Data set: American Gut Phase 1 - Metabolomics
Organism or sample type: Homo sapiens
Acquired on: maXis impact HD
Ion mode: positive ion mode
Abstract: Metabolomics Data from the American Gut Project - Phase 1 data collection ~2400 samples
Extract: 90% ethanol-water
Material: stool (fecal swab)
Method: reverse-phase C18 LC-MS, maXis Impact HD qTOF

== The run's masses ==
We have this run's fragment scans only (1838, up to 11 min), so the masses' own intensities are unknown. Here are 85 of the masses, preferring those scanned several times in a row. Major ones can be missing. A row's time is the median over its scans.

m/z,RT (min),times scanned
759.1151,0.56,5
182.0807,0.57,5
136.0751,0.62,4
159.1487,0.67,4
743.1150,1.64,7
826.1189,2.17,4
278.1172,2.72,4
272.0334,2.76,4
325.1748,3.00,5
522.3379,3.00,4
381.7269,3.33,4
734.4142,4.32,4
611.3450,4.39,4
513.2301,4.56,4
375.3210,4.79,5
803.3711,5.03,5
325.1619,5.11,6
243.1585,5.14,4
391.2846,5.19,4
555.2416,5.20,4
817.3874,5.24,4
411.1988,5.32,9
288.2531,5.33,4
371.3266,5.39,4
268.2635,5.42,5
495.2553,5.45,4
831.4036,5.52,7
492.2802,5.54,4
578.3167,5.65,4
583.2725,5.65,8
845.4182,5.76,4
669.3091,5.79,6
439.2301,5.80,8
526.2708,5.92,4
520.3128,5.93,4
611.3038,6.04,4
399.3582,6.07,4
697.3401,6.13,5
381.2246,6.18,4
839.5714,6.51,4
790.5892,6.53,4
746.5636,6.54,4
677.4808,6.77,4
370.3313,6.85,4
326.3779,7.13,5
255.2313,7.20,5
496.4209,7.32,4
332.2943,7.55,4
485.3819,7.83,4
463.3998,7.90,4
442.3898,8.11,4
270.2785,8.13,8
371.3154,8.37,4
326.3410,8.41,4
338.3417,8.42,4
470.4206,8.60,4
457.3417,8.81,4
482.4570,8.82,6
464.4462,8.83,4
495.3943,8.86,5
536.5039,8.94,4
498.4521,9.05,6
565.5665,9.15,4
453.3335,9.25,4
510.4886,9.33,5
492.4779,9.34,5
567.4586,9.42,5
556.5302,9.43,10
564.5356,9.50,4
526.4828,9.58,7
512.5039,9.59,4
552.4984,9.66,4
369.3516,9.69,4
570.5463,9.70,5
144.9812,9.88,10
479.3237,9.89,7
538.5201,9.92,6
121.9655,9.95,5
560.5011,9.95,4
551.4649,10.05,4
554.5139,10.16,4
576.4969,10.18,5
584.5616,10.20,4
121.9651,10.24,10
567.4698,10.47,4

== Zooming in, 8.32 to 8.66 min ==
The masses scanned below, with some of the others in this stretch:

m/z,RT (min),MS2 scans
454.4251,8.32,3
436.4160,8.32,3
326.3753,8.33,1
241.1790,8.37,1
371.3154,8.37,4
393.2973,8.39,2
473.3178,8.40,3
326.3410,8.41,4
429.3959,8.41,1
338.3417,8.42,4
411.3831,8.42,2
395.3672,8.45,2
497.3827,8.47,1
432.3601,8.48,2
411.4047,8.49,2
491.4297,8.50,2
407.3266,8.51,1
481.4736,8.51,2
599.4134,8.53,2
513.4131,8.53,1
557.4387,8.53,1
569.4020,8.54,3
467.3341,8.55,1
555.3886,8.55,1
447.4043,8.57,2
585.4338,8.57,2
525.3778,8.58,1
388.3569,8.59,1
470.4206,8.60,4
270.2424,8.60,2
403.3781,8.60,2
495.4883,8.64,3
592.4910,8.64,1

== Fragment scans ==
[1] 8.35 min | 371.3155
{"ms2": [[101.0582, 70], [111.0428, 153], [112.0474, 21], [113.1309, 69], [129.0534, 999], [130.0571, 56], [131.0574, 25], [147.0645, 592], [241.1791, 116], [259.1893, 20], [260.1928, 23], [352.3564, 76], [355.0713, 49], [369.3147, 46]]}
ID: Formula C22H42O4, ion [M+H]+. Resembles Di(2-ethylhexyl) adipate (CCCCC(CC)COC(=O)CCCCC(=O)OCC(CC)CCCC) but not peak for peak; possibly an isomer.
Fragment ions: 101.0582: C5H9O2+ | 111.0428: C6H7O2+ | 129.0534: C6H9O3+ | 147.0645: C6H11O4+ | 241.1791: C14H25O3+ loss of C8H18O | 259.1893: C14H27O4+ loss of C8H16

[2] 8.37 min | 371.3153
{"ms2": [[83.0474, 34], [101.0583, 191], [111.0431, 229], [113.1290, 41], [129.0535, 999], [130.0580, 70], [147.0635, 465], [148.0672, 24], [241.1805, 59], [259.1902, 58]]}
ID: Formula C22H42O4, ion [M+H]+. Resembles Di(2-ethylhexyl) adipate (CCCCC(CC)COC(=O)CCCCC(=O)OCC(CC)CCCC) but not peak for peak; possibly an isomer.
Fragment ions: 101.0583: C5H9O2+ | 111.0431: C6H7O2+ | 129.0535: C6H9O3+ | 147.0635: C6H11O4+ | 259.1902: C14H27O4+ loss of C8H16

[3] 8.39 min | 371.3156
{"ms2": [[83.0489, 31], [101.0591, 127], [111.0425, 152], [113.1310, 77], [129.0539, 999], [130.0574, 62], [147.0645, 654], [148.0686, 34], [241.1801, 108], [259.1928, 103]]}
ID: [M+H]+, C22H42O4, CCCCC(CC)COC(=O)CCCCC(=O)OCC(CC)CCCC, Di(2-ethylhexyl) adipate [level 2].
Fragment ions: 101.0591: C5H9O2+ | 111.0425: C6H7O2+ | 129.0539: C6H9O3+ | 147.0645: C6H11O4+

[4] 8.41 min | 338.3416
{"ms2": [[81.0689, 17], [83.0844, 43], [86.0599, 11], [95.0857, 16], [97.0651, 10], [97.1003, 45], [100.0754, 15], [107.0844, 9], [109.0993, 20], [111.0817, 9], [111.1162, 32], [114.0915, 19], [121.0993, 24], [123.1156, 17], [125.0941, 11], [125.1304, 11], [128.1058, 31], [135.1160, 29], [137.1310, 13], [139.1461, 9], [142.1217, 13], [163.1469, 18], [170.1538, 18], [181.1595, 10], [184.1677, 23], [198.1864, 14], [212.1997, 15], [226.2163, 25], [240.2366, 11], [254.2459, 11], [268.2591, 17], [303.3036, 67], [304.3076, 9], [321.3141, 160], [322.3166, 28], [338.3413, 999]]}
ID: [M+H]+ of FA 22:1 amide, C22H43NO; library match, given at the level the spectrum supports. The chain is known only by its carbons and double bonds.
Fragment ions: 81.0689: C6H9+ | 83.0844: C6H11+ | 86.0599: C4H8NO+ | 95.0857: C7H11+ | 97.0651: C6H9O+ | 97.1003: C7H13+ | 100.0754: C5H10NO+ | 107.0844: C8H11+ | 111.1162: C8H15+ | 114.0915: C6H12NO+ | 123.1156: C9H15+ | 128.1058: C7H14NO+ | 135.1160: C10H15+ | 137.1310: C10H17+ | 142.1217: C8H16NO+ loss of C14H28 | 163.1469: C12H19+ | 170.1538: C10H20NO+ loss of C12H24 | 184.1677: C11H22NO+ loss of C11H22 | 212.1997: C13H26NO+ loss of C9H18 | 226.2163: C14H28NO+ loss of C8H16 | 254.2459: C16H32NO+ loss of C6H12 | 303.3036: C22H39+ loss of H2O + NH3 | 321.3141: C22H41O+ loss of NH3 | 338.3413: C22H44NO+ precursor

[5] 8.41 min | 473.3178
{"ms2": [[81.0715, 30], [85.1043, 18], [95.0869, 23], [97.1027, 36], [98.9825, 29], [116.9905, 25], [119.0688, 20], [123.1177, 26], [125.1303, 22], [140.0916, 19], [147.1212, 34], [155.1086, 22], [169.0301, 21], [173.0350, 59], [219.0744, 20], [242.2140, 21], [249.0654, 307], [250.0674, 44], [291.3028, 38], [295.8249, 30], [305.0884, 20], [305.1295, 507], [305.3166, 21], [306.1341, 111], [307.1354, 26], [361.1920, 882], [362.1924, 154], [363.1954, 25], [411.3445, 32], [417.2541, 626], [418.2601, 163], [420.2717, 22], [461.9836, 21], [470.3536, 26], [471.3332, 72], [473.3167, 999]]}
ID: Likely formula C29H45O3P ([M+H]+, ion C29H46O3P+). Estimated probability 0.92. Likely class: Benzene and substituted derivatives.
Fragment ions: 173.0350: C7H10O3P+ | 249.0654: C13H14O3P+ | 291.3028: C21H39+ loss of C8H7O3P | 305.1295: C17H22O3P+ loss of C12H24 | 361.1920: C21H30O3P+ loss of C8H16 | 417.2541: C25H38O3P+ loss of C4H8 | 473.3167: C29H46O3P+ precursor
Chance of each structure for C29H45O3P [M+H]+: CC(C)(C)c1ccc(OP(C)(=O)Oc2ccc(C(C)(C)C)cc2C(C)(C)C)c(C(C)(C)C)c1 (25%) | bis(2,4-ditert-butylphenyl) methyl phosphite, COP(Oc1ccc(C(C)(C)C)cc1C(C)(C)C)Oc1ccc(C(C)(C)C)cc1C(C)(C)C (14%) | Cc1cc(C(C)(C)C)c(OP(O)Oc2ccc(C(C)(C)C)cc2C(C)(C)C)c(C(C)(C)C)c1 (11%) | other (50%)

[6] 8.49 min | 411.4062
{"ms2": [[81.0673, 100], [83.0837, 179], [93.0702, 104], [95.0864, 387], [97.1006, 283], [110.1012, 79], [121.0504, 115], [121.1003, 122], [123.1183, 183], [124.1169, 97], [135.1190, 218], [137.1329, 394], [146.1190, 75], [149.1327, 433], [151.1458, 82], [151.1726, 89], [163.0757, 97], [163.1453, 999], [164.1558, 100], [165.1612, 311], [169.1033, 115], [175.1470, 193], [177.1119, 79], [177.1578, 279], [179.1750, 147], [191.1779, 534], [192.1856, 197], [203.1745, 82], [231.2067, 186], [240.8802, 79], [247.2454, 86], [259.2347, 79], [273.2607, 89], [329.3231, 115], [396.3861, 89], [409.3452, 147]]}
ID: Fragments with one fitting formula: 121.1003 C9H13+, 97.1006 C7H13+, 93.0702 C7H9+.

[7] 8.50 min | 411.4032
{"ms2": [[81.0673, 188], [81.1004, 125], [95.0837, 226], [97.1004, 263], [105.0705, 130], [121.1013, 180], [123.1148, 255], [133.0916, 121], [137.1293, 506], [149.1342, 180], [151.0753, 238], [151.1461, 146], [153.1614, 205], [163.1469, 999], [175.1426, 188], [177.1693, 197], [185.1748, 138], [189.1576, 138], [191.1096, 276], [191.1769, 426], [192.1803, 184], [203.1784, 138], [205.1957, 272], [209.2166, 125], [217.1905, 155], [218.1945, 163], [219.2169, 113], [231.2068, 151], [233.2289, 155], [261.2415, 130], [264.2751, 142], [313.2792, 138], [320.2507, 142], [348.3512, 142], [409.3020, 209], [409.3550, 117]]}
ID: Fragments with one fitting formula: 163.1469 C12H19+, 151.0753 C9H11O2+, 121.1013 C9H13+, 97.1004 C7H13+.

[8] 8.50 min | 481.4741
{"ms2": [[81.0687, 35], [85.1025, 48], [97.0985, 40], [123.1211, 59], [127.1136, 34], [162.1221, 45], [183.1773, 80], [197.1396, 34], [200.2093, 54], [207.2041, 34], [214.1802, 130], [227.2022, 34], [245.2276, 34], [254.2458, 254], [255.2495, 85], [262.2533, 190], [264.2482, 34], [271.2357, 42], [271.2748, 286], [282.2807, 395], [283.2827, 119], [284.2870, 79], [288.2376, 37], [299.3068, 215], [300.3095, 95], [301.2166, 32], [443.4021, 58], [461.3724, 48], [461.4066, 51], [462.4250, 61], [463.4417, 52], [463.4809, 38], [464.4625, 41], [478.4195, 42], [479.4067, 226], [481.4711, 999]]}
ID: Fragments with one fitting formula: 162.1221 C6H16N3O2+, 81.0687 C6H9+.

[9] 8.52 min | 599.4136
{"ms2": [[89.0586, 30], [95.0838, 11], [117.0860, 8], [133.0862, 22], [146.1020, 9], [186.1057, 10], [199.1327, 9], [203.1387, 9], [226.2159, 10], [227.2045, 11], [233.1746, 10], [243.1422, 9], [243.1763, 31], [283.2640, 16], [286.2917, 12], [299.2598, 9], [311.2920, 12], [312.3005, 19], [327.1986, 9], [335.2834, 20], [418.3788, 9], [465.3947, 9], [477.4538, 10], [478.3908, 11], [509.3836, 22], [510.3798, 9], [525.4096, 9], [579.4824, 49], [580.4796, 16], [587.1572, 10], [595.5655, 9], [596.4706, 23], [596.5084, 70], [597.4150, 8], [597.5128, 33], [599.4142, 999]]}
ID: Tentative composition C33H59O9+. A better scan would help confirm this.

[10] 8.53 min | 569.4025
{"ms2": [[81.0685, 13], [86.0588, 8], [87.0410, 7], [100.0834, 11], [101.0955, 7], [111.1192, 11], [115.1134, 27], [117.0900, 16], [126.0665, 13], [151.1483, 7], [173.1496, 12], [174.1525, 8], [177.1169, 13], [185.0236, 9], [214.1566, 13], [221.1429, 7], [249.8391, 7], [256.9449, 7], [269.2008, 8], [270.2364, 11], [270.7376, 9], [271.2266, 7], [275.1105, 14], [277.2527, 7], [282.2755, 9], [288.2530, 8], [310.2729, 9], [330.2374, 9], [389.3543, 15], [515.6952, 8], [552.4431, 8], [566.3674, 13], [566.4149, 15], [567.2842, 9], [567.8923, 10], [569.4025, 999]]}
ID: Tentative composition C30H58NaO8+. A better scan would help confirm this.

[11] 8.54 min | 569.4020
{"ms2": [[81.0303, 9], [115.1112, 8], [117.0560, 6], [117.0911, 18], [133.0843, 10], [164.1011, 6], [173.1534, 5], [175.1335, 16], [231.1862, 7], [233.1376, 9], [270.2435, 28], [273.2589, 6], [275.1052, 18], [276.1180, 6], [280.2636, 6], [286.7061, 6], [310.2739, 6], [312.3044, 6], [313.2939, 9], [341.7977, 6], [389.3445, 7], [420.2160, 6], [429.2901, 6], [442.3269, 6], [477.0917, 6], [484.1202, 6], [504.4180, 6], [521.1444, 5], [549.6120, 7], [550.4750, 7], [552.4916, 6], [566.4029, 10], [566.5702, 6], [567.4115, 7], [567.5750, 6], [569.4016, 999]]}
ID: Tentative composition C30H58NaO8+. A better scan would help confirm this.

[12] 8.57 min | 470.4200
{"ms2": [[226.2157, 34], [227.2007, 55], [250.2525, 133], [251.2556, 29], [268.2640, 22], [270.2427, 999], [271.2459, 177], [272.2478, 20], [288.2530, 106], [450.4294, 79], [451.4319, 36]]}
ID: Likely formula C28H55NO4 ([M+H]+, ion C28H56NO4+). Estimated probability 0.95. Likely class: Fatty Acyls.
Fragment ions: 250.2525: C17H32N+ | 270.2427: C16H32NO2+ | 288.2530: C16H34NO3+ loss of C12H22O
Chance of each structure for C28H55NO4 [M+H]+: 2-[dodecanoyl(2-hydroxyethyl)amino]ethyl dodecanoate, CCCCCCCCCCCC(=O)OCCN(CCO)C(=O)CCCCCCCCCCC (43%) | 2-(2-dodecanoyloxyethylamino)ethyl dodecanoate, CCCCCCCCCCCC(=O)OCCNCCOC(=O)CCCCCCCCCCC (8%) | other (49%)

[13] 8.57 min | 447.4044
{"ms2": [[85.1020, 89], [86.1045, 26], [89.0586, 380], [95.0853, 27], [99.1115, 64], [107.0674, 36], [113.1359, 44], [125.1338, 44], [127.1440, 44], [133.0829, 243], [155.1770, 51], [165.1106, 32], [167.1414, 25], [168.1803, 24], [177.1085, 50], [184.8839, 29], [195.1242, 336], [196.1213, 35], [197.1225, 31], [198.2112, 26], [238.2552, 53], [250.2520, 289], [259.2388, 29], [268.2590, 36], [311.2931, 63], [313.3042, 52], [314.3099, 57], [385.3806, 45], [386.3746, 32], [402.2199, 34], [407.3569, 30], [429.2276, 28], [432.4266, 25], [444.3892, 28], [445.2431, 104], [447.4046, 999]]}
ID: Composition C26H55O5+; not identified further. A better scan would help confirm this.

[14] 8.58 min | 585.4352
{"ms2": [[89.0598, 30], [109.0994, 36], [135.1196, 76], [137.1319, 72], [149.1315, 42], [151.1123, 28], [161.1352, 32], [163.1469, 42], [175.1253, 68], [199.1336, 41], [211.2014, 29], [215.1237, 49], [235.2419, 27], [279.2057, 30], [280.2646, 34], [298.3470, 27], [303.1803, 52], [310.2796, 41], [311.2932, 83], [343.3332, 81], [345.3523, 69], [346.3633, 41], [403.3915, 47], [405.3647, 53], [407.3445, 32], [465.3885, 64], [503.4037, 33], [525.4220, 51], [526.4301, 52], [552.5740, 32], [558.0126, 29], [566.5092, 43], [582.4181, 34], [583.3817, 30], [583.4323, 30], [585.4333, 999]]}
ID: Tentative composition C31H62NaO8+. A better scan would help confirm this.

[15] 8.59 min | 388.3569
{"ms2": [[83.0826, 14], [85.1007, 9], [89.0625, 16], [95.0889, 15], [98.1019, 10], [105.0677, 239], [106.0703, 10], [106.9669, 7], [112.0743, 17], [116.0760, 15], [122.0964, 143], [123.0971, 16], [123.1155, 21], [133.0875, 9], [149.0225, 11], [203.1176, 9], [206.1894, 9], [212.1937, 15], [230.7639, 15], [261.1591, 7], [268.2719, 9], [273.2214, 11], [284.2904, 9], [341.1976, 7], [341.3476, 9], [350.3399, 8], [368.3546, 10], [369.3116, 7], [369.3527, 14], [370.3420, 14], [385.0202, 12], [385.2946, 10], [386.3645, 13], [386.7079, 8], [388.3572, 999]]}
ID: Composition C26H46NO+; not identified further. A better scan would help confirm this.

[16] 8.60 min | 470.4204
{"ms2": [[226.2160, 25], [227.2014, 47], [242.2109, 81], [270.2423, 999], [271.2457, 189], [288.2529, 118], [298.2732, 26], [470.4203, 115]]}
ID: Tentatively 2-[dodecanoyl(2-hydroxyethyl)amino]ethyl dodecanoate, CCCCCCCCCCCC(=O)OCCN(CCO)C(=O)CCCCCCCCCCC or a related isomer (C28H55NO4, [M+H]+). Estimated probability 0.63.
Fragment ions: 242.2109: C14H28NO2+ | 270.2423: C16H32NO2+ | 288.2529: C16H34NO3+ loss of C12H22O | 470.4203: C28H56NO4+ precursor

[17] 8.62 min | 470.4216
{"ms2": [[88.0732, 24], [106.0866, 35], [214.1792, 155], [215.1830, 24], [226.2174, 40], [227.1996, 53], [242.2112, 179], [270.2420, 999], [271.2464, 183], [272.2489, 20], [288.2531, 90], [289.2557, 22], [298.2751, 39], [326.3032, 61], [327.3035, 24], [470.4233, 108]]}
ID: Tentatively 2-[dodecanoyl(2-hydroxyethyl)amino]ethyl dodecanoate, CCCCCCCCCCCC(=O)OCCN(CCO)C(=O)CCCCCCCCCCC or a related isomer (C28H55NO4, [M+H]+). Estimated probability 0.64.
Fragment ions: 214.1792: C12H24NO2+ | 227.1996: C14H27O2+ | 242.2112: C14H28NO2+ | 270.2420: C16H32NO2+ | 288.2531: C16H34NO3+ loss of C12H22O | 326.3032: C20H40NO2+ loss of C8H16O2

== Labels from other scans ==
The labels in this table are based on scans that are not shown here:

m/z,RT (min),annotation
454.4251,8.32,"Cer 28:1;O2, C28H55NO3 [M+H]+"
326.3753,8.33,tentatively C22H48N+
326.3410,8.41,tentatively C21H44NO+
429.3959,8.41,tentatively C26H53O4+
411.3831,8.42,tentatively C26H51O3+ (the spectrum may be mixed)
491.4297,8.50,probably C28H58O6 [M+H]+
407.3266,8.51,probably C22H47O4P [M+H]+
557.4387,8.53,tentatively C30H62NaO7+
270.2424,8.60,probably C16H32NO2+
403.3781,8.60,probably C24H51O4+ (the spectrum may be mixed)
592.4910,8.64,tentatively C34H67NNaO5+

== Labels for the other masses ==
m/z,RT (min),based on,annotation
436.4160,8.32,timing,probably [M+H-H2O]+ of the molecule that gives 454.4251 (Cer 28:1;O2)
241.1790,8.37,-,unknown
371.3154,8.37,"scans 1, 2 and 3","putatively Di(2-ethylhexyl) adipate, C22H42O4 [M+H]+, usually a lab contaminant"
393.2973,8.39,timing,"probably [M+Na]+ of the molecule that gives 371.3154 (putatively Di(2-ethylhexyl) adipate), usually a lab contaminant"
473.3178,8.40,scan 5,probably C29H45O3P [M+H]+
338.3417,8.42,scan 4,"putatively FA 22:1 amide, C22H43NO [M+H]+, usually a lab contaminant"
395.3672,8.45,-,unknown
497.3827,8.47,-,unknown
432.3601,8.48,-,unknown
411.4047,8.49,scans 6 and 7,unknown
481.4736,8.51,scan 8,unknown
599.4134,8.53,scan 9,tentatively C33H59O9+
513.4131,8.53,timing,probably [M+Na]+ of the molecule that gives 491.4297 (C28H58O6)
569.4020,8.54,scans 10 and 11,tentatively C30H58NaO8+
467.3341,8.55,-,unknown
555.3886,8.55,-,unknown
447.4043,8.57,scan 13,probably C26H55O5+
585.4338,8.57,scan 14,tentatively C31H62NaO8+
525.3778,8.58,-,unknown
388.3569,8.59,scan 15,probably C26H46NO+
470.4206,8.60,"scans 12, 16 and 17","tentatively 2-[dodecanoyl(2-hydroxyethyl)amino]ethyl dodecanoate or an isomer, C28H55NO4 [M+H]+, usually a lab contaminant"
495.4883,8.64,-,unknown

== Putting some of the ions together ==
- At 8.32 min, 2 masses probably come from one molecule, Cer 28:1;O2 (C28H55NO3): 454.4251 [M+H]+ and 436.4160 [M+H-H2O]+.
- At 8.37 min, 2 masses probably come from one molecule, putatively Di(2-ethylhexyl) adipate (C22H42O4), usually a lab contaminant: 371.3154 [M+H]+ and 393.2973 [M+Na]+.
- At 8.50 min, 2 masses probably come from one molecule, C28H58O6: 491.4297 [M+H]+ and 513.4131 [M+Na]+.